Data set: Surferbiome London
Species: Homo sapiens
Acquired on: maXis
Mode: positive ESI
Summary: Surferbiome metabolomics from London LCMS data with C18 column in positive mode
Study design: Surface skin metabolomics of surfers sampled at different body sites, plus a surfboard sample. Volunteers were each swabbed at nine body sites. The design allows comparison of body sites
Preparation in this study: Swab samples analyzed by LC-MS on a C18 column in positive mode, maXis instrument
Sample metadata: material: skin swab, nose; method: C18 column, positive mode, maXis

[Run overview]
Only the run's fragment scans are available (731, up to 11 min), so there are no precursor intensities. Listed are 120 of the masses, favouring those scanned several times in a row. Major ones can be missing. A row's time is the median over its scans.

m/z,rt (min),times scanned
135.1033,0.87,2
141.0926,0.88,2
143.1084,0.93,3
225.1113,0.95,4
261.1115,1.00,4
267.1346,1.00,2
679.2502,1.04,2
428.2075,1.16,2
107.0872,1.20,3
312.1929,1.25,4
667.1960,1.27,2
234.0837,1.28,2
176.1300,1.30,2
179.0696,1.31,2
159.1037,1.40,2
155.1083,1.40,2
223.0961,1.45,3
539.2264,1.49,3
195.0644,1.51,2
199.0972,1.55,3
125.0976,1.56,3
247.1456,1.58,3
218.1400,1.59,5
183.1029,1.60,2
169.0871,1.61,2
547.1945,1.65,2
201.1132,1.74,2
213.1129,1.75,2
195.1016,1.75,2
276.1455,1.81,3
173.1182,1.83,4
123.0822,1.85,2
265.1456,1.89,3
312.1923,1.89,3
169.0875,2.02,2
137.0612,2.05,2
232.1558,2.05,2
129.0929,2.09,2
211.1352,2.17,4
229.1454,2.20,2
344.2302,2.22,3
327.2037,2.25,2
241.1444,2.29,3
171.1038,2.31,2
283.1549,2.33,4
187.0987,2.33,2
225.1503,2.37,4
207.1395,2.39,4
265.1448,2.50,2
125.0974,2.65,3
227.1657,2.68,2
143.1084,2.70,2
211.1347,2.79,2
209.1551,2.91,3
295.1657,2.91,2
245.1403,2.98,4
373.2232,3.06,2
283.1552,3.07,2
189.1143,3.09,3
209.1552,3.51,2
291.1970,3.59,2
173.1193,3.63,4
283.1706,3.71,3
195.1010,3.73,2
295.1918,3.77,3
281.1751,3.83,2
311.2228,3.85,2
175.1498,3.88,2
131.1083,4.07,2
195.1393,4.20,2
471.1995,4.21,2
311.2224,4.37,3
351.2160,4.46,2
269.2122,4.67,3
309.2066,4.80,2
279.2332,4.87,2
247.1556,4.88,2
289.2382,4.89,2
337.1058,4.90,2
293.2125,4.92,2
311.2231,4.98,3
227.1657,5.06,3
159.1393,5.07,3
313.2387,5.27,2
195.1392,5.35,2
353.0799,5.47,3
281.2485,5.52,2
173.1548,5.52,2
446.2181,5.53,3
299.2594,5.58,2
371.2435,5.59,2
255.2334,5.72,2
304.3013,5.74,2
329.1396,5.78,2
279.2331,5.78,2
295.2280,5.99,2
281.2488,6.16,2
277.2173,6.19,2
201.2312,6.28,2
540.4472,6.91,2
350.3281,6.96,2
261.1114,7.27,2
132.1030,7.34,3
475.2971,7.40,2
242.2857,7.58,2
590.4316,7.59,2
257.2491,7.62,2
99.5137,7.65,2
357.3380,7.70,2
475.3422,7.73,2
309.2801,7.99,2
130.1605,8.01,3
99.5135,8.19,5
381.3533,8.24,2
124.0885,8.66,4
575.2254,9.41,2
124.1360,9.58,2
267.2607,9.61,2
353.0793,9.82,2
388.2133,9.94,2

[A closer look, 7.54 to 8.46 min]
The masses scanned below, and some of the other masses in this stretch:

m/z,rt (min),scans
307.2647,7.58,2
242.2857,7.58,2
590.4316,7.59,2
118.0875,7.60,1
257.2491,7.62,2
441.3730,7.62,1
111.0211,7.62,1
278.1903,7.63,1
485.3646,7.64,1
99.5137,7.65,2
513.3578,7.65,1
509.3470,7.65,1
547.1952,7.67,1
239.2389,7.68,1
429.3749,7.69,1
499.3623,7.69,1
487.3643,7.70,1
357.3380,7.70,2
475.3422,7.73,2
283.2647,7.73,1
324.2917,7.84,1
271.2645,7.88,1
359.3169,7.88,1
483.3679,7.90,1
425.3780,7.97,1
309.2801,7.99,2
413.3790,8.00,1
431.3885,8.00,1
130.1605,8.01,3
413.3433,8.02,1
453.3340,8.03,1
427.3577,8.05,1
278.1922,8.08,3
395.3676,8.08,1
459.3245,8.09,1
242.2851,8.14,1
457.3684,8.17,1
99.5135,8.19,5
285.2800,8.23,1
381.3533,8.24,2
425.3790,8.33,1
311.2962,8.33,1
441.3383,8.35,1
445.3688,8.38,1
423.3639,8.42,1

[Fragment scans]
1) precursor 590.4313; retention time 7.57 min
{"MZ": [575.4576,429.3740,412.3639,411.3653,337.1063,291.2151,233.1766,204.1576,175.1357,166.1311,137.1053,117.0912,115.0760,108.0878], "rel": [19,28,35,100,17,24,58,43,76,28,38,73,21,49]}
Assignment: Fragments with one fitting formula: 117.0912 C6H13O2+. Formula: undetermined. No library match.

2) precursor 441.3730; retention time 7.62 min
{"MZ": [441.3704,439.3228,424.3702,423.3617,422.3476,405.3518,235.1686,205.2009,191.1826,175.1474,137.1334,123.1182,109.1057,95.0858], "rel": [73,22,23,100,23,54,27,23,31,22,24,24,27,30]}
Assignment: Composition C30H49O2+; not identified further. Estimated probability 0.98.
Peak formulas, by exact mass: 95.0858 C7H11+; 175.1474 C13H19+; 235.1686 C15H23O2+; 405.3518 C30H45+; 423.3617 C30H47O+; 424.3702 C30H48O+•; 441.3704 C30H49O2+ (precursor)

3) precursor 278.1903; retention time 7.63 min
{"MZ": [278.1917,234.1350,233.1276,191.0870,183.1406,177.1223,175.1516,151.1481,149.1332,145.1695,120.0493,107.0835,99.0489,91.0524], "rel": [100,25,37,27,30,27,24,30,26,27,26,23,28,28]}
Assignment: Fragments with one fitting formula: 145.1695 C8H21N2+. Formula: undetermined. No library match.

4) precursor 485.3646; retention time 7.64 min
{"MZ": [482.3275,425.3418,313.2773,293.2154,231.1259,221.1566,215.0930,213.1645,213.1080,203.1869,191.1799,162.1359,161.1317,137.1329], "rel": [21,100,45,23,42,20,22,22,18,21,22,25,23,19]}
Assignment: Best ion formula, uncertain: C31H49O4+. Some main peaks are unassigned, so the spectrum may be mixed.

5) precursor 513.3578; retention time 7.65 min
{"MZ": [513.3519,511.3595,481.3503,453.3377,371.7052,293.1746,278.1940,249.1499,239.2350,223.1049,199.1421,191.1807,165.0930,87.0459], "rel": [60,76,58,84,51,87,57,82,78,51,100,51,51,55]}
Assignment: Best ion formula, uncertain: C32H49O5+. A better scan would help confirm this. Some main peaks are unassigned, so the spectrum may be mixed.

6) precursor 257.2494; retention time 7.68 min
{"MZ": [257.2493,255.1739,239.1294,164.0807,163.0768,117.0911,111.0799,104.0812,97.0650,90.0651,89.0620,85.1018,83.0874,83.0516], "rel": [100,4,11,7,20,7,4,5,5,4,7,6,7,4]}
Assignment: Fragments with one fitting formula: 117.0911 C6H13O2+, 85.1018 C6H13+. Formula: undetermined. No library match.

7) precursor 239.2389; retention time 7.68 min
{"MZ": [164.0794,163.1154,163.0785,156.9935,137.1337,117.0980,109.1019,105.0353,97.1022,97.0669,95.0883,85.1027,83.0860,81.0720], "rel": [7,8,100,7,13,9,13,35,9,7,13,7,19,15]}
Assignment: Best ion formula, uncertain: C16H31O+. A better scan would help confirm this. Some main peaks are unassigned, so the spectrum may be mixed.

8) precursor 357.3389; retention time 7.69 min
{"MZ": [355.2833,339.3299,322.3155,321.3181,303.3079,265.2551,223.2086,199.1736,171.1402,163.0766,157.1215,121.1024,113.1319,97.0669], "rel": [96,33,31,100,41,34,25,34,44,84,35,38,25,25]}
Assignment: Best ion formula, uncertain: C22H45O3+. A better scan would help confirm this. Some main peaks are unassigned, so the spectrum may be mixed.

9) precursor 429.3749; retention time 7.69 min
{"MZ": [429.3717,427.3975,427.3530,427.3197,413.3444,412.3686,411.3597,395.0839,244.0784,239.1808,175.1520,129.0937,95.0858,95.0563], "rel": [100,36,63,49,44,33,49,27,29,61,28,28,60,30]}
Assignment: Best ion formula, uncertain: C29H49O2+. Some main peaks are unassigned, so the spectrum may be mixed.

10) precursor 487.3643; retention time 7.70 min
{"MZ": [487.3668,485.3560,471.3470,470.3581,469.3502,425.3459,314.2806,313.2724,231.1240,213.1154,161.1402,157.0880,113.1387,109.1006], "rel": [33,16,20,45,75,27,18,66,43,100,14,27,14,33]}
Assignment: Precursor loses H2O to 469.3502. Fragments with one fitting formula: 109.1006 C8H13+. Formula: undetermined. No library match.

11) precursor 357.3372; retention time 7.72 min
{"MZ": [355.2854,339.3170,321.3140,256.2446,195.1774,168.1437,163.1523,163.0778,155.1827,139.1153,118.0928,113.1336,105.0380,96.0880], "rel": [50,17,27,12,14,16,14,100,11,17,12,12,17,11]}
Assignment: Composition C22H45O3+; not identified further. A better scan would help confirm this. Some main peaks are unassigned, so the spectrum may be mixed.

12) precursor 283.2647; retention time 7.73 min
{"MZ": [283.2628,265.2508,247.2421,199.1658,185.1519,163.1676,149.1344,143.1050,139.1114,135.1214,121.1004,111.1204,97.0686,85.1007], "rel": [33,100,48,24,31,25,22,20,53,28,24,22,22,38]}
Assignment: Composition C18H35O2+; not identified further. Some main peaks are unassigned, so the spectrum may be mixed.

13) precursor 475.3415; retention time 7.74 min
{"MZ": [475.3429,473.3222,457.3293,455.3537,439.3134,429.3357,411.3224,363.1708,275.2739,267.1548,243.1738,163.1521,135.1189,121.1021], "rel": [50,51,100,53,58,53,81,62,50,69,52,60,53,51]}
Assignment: Composition C29H47O5+; not identified further. Some main peaks are unassigned, so the spectrum may be mixed.

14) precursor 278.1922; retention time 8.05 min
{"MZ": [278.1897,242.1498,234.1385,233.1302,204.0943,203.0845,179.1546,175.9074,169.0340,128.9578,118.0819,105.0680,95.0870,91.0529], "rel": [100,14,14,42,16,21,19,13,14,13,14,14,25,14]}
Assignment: Best ion formula, uncertain: C20H24N+. A better scan would help confirm this.

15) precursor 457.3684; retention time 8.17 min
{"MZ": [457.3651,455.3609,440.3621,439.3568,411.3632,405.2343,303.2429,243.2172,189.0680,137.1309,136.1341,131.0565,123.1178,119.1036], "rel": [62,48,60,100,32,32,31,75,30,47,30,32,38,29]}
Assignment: Composition C30H49O3+; not identified further. Some main peaks are unassigned, so the spectrum may be mixed.

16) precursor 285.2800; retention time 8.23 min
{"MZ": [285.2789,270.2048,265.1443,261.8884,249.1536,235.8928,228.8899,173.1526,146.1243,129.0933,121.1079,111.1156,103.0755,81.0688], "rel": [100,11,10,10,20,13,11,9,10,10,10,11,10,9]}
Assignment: Best ion formula, uncertain: C18H37O2+. A better scan would help confirm this.

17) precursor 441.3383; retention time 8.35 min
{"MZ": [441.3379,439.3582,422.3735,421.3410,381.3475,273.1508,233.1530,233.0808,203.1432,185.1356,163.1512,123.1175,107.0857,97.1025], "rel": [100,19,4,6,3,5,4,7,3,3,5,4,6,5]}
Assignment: Fragments with one fitting formula: 107.0857 C8H11+. Formula: undetermined. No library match.

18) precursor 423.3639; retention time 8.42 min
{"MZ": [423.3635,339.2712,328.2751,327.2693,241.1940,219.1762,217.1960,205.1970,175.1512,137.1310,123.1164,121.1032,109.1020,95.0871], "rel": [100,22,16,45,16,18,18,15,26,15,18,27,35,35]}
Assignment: Best ion formula, uncertain: C30H47O+. A better scan would help confirm this.

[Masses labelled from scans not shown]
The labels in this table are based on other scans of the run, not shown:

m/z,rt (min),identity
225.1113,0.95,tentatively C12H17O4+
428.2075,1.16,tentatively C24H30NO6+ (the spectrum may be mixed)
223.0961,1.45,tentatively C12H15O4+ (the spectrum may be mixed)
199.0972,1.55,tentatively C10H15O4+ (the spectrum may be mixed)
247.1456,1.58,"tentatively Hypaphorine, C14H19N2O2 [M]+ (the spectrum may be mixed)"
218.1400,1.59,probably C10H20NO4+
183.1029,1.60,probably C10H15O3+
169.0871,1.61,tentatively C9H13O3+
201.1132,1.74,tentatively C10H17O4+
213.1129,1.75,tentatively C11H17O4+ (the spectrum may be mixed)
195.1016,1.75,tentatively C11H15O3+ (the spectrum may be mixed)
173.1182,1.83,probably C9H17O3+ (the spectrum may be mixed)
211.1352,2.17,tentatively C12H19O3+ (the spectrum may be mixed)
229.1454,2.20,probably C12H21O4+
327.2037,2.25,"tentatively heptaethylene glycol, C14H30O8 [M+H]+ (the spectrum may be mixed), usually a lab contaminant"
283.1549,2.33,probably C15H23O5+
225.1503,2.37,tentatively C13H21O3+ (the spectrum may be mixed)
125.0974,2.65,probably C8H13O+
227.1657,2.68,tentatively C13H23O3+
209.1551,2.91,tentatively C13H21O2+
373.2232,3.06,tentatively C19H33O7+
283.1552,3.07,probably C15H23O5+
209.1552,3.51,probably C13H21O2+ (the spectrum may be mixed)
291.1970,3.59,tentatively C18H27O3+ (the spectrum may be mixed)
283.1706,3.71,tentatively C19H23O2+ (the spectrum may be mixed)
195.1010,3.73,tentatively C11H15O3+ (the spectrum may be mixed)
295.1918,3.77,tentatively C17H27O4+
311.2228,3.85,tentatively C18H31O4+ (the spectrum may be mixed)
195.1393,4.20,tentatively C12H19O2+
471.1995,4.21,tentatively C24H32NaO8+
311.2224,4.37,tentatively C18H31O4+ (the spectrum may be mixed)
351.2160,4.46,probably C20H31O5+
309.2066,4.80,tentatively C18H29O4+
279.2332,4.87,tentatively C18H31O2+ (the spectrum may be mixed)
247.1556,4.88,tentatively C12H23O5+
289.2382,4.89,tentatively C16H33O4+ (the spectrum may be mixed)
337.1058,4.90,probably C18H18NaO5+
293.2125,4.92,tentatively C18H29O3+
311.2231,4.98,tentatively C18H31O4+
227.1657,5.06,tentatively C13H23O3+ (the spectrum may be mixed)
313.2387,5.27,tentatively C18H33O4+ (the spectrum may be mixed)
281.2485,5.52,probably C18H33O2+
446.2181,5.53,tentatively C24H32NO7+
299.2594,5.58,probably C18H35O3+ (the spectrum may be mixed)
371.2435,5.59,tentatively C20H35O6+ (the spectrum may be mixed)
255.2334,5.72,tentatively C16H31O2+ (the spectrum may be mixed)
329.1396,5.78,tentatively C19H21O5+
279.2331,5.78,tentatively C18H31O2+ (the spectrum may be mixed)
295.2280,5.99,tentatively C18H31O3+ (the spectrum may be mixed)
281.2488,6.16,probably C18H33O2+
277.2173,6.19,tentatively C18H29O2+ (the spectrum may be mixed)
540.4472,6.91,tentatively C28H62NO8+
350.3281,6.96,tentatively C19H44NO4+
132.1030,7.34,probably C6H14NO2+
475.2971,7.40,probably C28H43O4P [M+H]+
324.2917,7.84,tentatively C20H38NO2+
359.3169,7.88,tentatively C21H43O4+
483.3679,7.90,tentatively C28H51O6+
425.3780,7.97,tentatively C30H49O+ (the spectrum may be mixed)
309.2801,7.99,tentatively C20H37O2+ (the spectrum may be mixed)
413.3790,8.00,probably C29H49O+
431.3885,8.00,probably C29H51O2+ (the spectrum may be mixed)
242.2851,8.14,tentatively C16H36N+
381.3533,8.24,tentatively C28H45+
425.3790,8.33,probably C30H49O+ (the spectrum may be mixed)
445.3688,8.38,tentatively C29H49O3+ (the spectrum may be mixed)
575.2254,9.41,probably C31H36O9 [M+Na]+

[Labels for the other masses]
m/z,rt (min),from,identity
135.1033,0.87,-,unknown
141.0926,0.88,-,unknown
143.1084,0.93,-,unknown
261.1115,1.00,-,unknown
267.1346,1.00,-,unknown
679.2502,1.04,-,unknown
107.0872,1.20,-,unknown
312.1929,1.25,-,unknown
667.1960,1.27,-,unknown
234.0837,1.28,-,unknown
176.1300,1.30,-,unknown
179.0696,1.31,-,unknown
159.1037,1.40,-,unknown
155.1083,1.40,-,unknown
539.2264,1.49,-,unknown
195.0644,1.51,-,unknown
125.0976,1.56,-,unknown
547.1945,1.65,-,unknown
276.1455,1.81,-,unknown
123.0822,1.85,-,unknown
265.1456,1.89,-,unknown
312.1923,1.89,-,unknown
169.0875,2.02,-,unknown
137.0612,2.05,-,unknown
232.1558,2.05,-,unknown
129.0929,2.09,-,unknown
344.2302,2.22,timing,"probably [M+NH4]+ of the molecule that gives 327.2037 (tentatively heptaethylene glycol), usually a lab contaminant"
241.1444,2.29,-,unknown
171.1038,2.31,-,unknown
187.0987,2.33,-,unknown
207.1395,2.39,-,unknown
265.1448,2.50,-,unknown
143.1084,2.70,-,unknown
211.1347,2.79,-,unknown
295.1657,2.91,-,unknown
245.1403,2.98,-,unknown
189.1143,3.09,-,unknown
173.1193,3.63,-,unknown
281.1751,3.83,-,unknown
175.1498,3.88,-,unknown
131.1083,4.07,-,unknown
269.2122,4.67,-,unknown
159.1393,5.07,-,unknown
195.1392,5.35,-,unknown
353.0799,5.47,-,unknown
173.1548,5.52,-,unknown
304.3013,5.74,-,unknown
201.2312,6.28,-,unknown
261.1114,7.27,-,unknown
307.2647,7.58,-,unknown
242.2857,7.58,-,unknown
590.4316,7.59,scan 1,unknown
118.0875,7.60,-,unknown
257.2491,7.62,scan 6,unknown
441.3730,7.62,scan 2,C30H49O2+
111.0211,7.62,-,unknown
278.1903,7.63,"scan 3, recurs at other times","unknown (perhaps background, or a peak's tail)"
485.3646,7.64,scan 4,tentatively C31H49O4+ (the spectrum may be mixed)
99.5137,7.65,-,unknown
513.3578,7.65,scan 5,tentatively C32H49O5+ (the spectrum may be mixed)
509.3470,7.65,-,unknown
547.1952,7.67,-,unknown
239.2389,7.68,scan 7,tentatively C16H31O+ (the spectrum may be mixed)
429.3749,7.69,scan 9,tentatively C29H49O2+ (the spectrum may be mixed)
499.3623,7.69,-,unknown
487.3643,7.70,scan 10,unknown
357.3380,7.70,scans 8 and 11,tentatively C22H45O3+ (the spectrum may be mixed)
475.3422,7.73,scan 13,probably C29H47O5+ (the spectrum may be mixed)
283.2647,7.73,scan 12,probably C18H35O2+ (the spectrum may be mixed)
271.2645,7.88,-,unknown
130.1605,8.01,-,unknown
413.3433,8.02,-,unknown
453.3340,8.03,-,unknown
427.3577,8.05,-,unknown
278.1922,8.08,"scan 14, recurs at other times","tentatively C20H24N+ (perhaps background, or a peak's tail)"
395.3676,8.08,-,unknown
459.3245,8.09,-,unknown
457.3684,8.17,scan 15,probably C30H49O3+ (the spectrum may be mixed)
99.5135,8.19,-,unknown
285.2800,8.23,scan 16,tentatively C18H37O2+
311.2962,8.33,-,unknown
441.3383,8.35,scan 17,unknown
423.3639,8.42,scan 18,tentatively C30H47O+
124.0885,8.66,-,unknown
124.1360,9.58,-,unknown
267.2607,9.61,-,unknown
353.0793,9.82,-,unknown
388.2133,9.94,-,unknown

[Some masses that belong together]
- At 2.25 min, 2 masses probably come from one molecule, tentatively heptaethylene glycol (C14H30O8), usually a lab contaminant: 327.2037 [M+H]+ and 344.2302 [M+NH4]+.